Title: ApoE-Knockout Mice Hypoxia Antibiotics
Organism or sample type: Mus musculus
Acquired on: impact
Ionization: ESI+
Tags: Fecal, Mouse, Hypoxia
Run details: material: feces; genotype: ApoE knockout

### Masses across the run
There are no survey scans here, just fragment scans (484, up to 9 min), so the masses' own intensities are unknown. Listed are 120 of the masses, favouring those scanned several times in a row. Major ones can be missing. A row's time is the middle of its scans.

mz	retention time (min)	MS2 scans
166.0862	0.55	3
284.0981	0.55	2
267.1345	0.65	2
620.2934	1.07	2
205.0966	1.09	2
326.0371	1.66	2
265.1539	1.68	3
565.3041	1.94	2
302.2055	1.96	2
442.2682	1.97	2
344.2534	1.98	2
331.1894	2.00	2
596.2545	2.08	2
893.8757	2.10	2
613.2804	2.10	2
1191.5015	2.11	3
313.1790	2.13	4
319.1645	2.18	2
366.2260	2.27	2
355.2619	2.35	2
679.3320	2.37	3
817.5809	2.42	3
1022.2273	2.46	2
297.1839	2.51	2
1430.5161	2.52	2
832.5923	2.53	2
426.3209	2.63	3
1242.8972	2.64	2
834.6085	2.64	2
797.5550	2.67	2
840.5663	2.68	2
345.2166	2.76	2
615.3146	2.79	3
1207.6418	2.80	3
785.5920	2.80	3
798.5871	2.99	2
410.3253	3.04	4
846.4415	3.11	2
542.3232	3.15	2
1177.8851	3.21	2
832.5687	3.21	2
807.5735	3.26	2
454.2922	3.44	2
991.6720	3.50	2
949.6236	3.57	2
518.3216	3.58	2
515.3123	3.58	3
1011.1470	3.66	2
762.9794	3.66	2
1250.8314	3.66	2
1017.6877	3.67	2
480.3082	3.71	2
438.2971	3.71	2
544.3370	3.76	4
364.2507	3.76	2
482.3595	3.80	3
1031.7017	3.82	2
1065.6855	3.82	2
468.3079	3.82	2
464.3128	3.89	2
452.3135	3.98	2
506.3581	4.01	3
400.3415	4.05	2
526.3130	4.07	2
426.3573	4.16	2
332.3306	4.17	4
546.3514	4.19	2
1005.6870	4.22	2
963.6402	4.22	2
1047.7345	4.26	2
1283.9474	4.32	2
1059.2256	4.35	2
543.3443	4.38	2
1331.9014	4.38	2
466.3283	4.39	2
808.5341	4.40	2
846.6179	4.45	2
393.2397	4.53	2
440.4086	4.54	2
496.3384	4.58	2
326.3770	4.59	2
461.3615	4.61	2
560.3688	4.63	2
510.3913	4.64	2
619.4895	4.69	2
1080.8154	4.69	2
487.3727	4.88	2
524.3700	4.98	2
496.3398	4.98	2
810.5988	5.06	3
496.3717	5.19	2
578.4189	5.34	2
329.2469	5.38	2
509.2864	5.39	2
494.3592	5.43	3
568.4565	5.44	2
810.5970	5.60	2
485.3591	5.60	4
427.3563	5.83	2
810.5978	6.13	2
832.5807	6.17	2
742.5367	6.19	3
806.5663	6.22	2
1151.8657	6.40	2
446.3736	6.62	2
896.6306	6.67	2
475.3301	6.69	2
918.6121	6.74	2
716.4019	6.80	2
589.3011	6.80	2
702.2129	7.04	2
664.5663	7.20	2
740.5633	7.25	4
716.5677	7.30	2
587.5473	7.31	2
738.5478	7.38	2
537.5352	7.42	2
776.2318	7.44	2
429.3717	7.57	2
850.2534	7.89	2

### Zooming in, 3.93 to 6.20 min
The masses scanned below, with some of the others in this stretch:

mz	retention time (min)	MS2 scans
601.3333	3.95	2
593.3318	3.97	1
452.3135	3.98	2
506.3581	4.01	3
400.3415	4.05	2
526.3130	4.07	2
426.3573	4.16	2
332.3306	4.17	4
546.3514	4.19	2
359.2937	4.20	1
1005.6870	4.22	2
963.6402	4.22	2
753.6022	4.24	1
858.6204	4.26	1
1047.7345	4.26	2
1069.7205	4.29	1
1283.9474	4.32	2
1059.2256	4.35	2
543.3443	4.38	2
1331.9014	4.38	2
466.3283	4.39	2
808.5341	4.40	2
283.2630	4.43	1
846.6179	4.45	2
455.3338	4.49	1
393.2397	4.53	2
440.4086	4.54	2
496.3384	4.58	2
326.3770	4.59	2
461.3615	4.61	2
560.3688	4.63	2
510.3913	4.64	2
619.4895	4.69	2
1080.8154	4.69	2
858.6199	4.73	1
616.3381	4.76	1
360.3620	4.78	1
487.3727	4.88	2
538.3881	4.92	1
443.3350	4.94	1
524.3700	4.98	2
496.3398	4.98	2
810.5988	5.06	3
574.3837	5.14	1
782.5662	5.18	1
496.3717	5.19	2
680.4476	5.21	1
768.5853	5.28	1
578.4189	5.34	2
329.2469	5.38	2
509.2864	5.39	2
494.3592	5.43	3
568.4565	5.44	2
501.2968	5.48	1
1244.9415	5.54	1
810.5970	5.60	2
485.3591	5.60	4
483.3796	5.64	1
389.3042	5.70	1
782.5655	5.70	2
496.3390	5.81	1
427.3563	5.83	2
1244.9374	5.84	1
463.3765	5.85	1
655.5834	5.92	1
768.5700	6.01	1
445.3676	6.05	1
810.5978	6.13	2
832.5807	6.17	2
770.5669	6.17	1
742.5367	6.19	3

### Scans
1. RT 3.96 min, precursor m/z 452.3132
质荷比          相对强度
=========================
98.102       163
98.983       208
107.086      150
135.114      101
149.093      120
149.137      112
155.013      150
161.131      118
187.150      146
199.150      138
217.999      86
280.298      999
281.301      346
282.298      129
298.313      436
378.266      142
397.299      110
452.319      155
Assigned product ions: 280.298 C19H38N+, 161.131 C12H17+, 107.086 C8H11+, 98.983 H4O4P+. Best ion formula, uncertain: C22H47NO6P+.

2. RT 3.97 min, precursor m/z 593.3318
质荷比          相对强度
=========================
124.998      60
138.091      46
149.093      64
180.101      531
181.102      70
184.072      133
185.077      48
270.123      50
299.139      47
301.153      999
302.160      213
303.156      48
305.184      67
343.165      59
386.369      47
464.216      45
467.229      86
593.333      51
Peaks explained: 302.160 C14H24NO6+, 301.153 C17H21N2O3+, 180.101 C10H14NO2+. Ion C33H45N4O6+, likely [M+H]+ of C33H44N4O6; structure open.
Ranked candidates for C33H44N4O6 [M+H]+:
- Urobilinogen, CCC1=C(C)C(Cc2[nH]c(Cc3[nH]c(CC4NC(=O)C(C)=C4CC)c(C)c3CCC(=O)O)c(CCC(=O)O)c2C)NC1=O 0.47
- C=CC1=C(C)C(Cc2[nH]c(Cc3[nH]c(CC4NC(=O)C(C)C4CC)c(C)c3CCC(=O)O)c(CCC(=O)O)c2C)NC1=O 0.04
- CCC1=C(C)C(Cc2[nH]c(Cc3[nH]c(C=C4NC(=O)C(C)C4CC)c(C)c3CCC(O)O)c(CCC(=O)O)c2C)=NC1=O 0.04
- CCC1=C(C)C(Cc2[nH]c(Cc3[nH]c(CC4NC(=O)C(C)C4CC)c(C)c3CCC(=O)O)c(CCC(=O)O)c2C)=NC1=O 0.04
- CCC1=C(C)C(Cc2[nH]c(Cc3[nH]c(C=C4NC(O)C(C)C4CC)c(C)c3CCC(=O)O)c(CCC(=O)O)c2C)=NC1=O 0.04
- none of these 0.37

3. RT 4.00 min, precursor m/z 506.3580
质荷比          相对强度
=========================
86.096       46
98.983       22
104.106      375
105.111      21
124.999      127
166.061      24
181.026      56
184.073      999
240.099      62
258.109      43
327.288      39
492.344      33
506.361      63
A weak lead: LPC O-18:2, C26H52NO6P, [M+H]+.

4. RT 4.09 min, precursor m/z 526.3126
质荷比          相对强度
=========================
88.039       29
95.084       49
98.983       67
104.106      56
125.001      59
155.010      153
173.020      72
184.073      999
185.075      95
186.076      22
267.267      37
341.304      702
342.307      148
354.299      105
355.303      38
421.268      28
A weak lead: LPS 18:0, C24H48NO9P, [M+H]+.

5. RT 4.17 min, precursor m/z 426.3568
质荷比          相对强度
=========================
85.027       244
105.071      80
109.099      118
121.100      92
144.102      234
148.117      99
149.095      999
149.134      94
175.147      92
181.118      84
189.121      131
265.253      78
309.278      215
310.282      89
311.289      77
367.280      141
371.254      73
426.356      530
Best ion formula, uncertain: C25H48NO4+.

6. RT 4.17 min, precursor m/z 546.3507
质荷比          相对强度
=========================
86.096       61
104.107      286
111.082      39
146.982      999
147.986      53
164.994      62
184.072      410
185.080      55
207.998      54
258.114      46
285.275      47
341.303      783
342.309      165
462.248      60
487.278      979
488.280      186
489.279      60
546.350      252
Precursor loses C3H9N to 487.278. A weak lead: LPC 18:0, C26H54NO7P, [M+Na]+.

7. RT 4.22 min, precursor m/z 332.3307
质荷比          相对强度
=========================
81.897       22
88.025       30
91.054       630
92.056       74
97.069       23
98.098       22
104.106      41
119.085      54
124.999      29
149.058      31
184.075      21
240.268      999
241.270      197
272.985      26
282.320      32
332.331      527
Ion formula C23H42N+; adduct and structure open. This scan alone may not settle the call.

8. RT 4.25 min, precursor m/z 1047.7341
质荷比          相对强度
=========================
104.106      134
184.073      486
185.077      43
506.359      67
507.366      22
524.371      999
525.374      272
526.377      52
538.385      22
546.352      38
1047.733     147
Elutes with scan 6, and together they fit one molecule, C26H54NO7P, as [M+Na]+ there and [2M+H]+ here. That would make the ion C52H109N2O14P2+.

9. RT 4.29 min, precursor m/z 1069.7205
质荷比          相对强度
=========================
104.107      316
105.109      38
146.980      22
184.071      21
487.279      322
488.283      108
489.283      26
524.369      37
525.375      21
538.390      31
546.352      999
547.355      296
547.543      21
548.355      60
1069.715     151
Ion formula C52H108N2NaO14P2+; adduct and structure open. Some main peaks are unassigned, so the spectrum may be mixed.

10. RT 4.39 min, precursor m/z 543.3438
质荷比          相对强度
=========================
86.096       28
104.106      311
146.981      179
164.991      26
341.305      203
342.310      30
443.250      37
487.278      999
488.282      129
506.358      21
Precursor loses C4H8 to 487.278. Best ion formula, uncertain: C27H53NaO7P+. This ion alone may not settle the call.

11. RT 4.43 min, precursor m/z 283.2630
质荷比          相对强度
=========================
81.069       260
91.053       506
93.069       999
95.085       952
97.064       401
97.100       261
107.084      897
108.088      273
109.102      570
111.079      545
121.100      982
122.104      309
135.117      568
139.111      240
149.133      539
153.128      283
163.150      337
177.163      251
Peaks explained: 121.100 C9H13+, 95.085 C7H11+, 93.069 C7H9+. Ion C18H35O2+, likely [M+H]+ of C18H34O2; structure open. Class: Fatty Acyls.

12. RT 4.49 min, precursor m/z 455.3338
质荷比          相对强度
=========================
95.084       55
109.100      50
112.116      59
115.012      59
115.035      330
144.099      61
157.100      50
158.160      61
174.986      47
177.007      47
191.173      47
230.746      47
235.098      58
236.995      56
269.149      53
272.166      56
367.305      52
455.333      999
Assigned product ions: 157.100 C12H13+, 109.100 C8H13+. Best ion formula, uncertain: C24H48NaO6+.

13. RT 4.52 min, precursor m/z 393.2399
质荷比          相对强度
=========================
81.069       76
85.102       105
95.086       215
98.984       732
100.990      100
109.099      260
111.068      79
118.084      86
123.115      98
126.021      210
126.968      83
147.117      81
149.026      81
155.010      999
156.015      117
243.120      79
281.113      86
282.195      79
Assigned ions: 281.113 C11H22O6P+, 155.010 C3H8O5P+, 98.984 H4O4P+, 95.086 C7H11+, 85.102 C6H13+, 81.069 C6H9+. Ion C19H38O6P+, likely [M+H]+ of C19H37O6P; structure open.

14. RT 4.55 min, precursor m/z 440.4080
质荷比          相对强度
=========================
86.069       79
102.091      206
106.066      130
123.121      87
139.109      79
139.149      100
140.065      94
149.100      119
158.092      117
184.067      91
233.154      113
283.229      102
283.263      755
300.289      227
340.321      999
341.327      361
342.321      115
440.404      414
Peaks explained: 340.321 C21H42NO2+, 300.289 C18H38NO2+, 283.263 C18H35O2+, 102.091 C5H12NO+. Best ion formula, uncertain: C27H54NO3+.

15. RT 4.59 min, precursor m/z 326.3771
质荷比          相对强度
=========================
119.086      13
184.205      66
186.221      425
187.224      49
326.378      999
Tentatively Didecyl-dimethylammonium, CCCCCCCCCC[N+](C)(C)CCCCCCCCCC or a related isomer (C22H48N, [M]+). This scan alone may not settle the call.

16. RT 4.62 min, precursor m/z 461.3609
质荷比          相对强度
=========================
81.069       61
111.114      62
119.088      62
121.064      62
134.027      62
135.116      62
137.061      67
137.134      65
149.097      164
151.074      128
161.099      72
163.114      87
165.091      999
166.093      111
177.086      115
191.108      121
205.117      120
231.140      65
Ion formula C29H49O4+; adduct and structure open.

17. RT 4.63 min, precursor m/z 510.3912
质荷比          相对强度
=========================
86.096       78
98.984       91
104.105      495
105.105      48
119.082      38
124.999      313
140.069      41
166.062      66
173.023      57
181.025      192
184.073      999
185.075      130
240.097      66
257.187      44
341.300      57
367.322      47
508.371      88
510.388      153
Likely the lipid LPC O-18:0 (C26H56NO6P, [M+H]+).

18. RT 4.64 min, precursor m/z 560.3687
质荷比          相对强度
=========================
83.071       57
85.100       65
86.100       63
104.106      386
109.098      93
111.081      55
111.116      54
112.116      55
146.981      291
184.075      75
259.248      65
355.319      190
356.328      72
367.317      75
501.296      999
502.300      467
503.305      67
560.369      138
Precursor loses C3H9N to 501.296. A weak lead: LPC 19:0, C27H56NO7P, [M+Na]+.

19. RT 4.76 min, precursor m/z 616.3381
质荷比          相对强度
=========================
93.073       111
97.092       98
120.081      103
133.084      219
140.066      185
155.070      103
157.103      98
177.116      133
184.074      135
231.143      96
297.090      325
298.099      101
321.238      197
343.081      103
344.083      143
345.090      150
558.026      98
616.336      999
No annotation.

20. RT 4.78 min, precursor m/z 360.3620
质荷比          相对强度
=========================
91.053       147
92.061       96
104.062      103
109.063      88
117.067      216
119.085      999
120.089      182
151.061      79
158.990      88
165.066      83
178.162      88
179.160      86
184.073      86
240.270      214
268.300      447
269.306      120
[M]+ of C25H46N; probably Cetalkonium, CCCCCCCCCCCCCCCC[N+](C)(C)Cc1ccccc1 or a near isomer. This scan alone may not settle the call.
Ranked candidates for C25H46N [M]+:
- Cetalkonium, CCCCCCCCCCCCCCCC[N+](C)(C)Cc1ccccc1 0.39
- none of these 0.61

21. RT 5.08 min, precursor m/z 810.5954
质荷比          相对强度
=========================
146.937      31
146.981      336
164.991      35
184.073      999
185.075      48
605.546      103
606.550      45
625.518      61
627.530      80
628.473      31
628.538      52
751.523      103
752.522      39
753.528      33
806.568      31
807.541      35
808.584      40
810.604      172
Precursor loses C3H9N to 751.523. A weak lead: PC 38:4, C46H84NO8P, [M+H]+.

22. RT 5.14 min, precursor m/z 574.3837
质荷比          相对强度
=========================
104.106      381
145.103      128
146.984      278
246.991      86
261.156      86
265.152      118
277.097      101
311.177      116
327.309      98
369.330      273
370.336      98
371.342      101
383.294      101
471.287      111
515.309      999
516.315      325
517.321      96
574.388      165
Precursor loses C3H9N to 515.309. Ion C28H58NNaO7P+, likely [M+Na]+ of C28H58NO7P; structure open.

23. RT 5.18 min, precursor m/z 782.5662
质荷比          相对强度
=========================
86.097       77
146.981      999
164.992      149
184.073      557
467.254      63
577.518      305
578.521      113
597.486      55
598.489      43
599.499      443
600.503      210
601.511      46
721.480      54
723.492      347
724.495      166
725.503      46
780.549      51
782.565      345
Precursor loses C3H9N to 723.492. Peaks explained: 725.503 C39H75NaO8P+, 723.492 C39H73NaO8P+, 577.518 C37H69O4+, 164.992 C2H7NaO5P+, 146.981 C2H5NaO4P+. Likely the lipid PC 34:1 (C42H82NO8P, [M+Na]+).

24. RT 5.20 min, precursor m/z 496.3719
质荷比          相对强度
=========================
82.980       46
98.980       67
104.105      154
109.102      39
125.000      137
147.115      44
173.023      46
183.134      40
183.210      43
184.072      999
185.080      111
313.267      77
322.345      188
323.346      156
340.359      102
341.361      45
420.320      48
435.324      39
Best ion formula, uncertain: C25H55NO6P+. This scan alone may not settle the call.

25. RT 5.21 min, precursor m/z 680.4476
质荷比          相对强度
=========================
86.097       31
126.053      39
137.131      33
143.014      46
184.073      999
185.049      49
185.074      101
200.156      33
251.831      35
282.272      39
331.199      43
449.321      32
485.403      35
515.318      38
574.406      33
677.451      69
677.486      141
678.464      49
Ion C34H67NO10P+, likely [M+H]+ of C34H66NO10P; structure open. Class: Glycerophospholipids.

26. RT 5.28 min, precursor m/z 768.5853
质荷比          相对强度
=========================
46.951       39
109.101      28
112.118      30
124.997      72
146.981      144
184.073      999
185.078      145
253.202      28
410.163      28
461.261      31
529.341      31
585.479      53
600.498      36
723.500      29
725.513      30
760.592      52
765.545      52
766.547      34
Likely the lipid PC O-36:4 (C44H82NO7P, [M+H]+).

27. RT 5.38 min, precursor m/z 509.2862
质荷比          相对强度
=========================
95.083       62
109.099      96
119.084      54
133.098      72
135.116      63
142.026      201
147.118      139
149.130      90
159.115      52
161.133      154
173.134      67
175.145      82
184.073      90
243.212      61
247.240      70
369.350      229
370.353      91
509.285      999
Fragments with one fitting formula: 135.116 C10H15+.

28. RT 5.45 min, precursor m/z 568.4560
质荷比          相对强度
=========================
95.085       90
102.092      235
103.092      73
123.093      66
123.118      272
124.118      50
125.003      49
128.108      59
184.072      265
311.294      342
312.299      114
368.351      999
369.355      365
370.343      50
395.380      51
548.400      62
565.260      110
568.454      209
Assigned ions: 368.351 C23H46NO2+, 311.294 C20H39O2+. Best ion formula, uncertain: C33H62NO6+.

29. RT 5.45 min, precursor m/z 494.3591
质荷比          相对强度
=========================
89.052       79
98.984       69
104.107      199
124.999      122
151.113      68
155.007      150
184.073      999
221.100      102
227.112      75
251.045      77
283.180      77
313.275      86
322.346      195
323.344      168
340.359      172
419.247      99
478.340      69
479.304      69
Best ion formula, uncertain: C25H53NO6P+.

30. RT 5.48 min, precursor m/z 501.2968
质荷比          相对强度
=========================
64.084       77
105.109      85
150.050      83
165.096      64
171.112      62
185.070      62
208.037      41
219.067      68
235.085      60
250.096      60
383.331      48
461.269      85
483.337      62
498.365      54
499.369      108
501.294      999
Best ion formula, uncertain: C31H42NaO4+. This ion alone may not settle the call.

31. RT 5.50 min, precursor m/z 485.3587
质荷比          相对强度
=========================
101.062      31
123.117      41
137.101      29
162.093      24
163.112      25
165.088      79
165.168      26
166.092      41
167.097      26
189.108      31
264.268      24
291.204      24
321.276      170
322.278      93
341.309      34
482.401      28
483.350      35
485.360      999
Best ion formula, uncertain: C29H50NaO4+. This ion alone may not settle the call.

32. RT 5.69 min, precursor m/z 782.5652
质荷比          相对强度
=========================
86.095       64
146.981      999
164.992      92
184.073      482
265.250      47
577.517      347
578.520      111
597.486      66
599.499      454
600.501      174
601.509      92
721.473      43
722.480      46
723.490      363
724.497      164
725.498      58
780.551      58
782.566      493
Precursor loses C3H9N to 723.490. Likely the lipid PC 34:1 (C42H82NO8P, [M+Na]+).

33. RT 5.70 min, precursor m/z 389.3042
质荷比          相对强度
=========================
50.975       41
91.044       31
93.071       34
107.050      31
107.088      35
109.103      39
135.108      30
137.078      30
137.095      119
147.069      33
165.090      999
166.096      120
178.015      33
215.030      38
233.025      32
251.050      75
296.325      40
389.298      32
Ion C25H41O3+, likely [M+H]+ of C25H40O3; structure open. Class: Benzopyrans. This scan alone may not settle the call.
Ranked candidates for C25H40O3 [M+H]+:
- CC(=O)C(C)CCCC(C)CCCC1(C)CCc2c(C)c(O)c(C)c(C)c2O1 0.36
- CCCCCCCCCCC1(C)CCc2c(C)c(OC(C)=O)c(C)c(C)c2O1 0.04
- none of these 0.60

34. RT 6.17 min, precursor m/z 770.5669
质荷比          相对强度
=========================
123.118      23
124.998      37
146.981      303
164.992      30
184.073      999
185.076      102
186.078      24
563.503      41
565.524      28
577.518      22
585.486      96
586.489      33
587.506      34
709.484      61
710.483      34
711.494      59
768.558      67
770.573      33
Ion C43H81NO8P+, likely [M+H]+ of C43H80NO8P; structure open. Class: Glycerophospholipids.

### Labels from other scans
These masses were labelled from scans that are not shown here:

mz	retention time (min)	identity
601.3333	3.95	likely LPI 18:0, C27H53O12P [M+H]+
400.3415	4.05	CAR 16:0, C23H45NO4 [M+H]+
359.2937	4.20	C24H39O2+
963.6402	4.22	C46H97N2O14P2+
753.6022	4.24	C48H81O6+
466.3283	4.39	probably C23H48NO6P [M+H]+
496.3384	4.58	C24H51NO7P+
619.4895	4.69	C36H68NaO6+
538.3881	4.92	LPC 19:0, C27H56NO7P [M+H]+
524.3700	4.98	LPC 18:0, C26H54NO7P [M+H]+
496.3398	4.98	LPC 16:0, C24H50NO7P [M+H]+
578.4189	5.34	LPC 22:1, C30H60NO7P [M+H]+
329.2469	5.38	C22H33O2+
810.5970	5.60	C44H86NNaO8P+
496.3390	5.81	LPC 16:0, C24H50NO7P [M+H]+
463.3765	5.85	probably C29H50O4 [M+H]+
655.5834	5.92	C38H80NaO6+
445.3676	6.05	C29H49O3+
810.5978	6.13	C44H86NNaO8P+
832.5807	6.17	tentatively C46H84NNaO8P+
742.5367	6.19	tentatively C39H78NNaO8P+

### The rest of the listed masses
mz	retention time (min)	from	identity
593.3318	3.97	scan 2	probably C33H44N4O6 [M+H]+
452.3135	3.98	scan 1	tentatively C22H47NO6P+
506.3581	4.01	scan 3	tentatively LPC O-18:2, C26H52NO6P [M+H]+
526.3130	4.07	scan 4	tentatively LPS 18:0, C24H48NO9P [M+H]+
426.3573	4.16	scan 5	tentatively C25H48NO4+
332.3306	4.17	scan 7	probably C23H42N+
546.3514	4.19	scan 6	tentatively LPC 18:0, C26H54NO7P [M+Na]+
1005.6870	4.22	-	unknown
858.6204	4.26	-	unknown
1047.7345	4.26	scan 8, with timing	probably [2M+H]+ of the molecule that gives 546.3514 (tentatively LPC 18:0)
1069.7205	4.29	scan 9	probably C52H108N2NaO14P2+ (the spectrum may be mixed)
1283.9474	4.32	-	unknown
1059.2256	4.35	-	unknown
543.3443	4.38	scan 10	tentatively C27H53NaO7P+
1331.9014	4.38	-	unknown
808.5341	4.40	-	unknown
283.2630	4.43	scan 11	probably C18H34O2 [M+H]+
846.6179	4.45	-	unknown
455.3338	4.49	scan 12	tentatively C24H48NaO6+
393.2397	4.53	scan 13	probably C19H37O6P [M+H]+
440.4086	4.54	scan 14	tentatively C27H54NO3+
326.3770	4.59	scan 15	tentatively Didecyl-dimethylammonium or an isomer, C22H48N [M]+, usually a lab contaminant
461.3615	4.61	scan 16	probably C29H49O4+
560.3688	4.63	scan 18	tentatively LPC 19:0, C27H56NO7P [M+Na]+
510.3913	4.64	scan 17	likely LPC O-18:0, C26H56NO6P [M+H]+
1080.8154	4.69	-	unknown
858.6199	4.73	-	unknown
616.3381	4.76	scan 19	unknown
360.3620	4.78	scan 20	likely Cetalkonium or an isomer, C25H46N [M]+, usually a lab contaminant
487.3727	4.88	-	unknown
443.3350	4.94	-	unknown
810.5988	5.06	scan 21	tentatively PC 38:4, C46H84NO8P [M+H]+
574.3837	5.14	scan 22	probably C28H58NO7P [M+Na]+
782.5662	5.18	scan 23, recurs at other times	likely PC 34:1, C42H82NO8P [M+Na]+ (perhaps background, or a peak's tail)
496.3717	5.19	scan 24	tentatively C25H55NO6P+
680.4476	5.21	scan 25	probably C34H66NO10P [M+H]+
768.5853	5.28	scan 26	likely PC O-36:4, C44H82NO7P [M+H]+
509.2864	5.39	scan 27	unknown
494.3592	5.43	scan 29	tentatively C25H53NO6P+
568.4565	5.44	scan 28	tentatively C33H62NO6+
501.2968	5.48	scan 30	tentatively C31H42NaO4+
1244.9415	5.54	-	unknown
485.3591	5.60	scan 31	tentatively C29H50NaO4+
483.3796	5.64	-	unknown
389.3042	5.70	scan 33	probably C25H40O3 [M+H]+
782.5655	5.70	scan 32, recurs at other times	likely PC 34:1, C42H82NO8P [M+Na]+ (perhaps background, or a peak's tail)
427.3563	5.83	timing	probably [M+H-2H2O]+ of the molecule that gives 463.3765 (C29H50O4)
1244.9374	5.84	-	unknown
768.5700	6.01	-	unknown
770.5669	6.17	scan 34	probably C43H80NO8P [M+H]+

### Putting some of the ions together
- At 4.19 min, 2 masses probably come from one molecule, tentatively LPC 18:0 (C26H54NO7P): 546.3514 [M+Na]+ and 1047.7345 [2M+H]+.
- At 5.85 min, 2 masses probably come from one molecule, C29H50O4: 463.3765 [M+H]+ and 427.3563 [M+H-2H2O]+.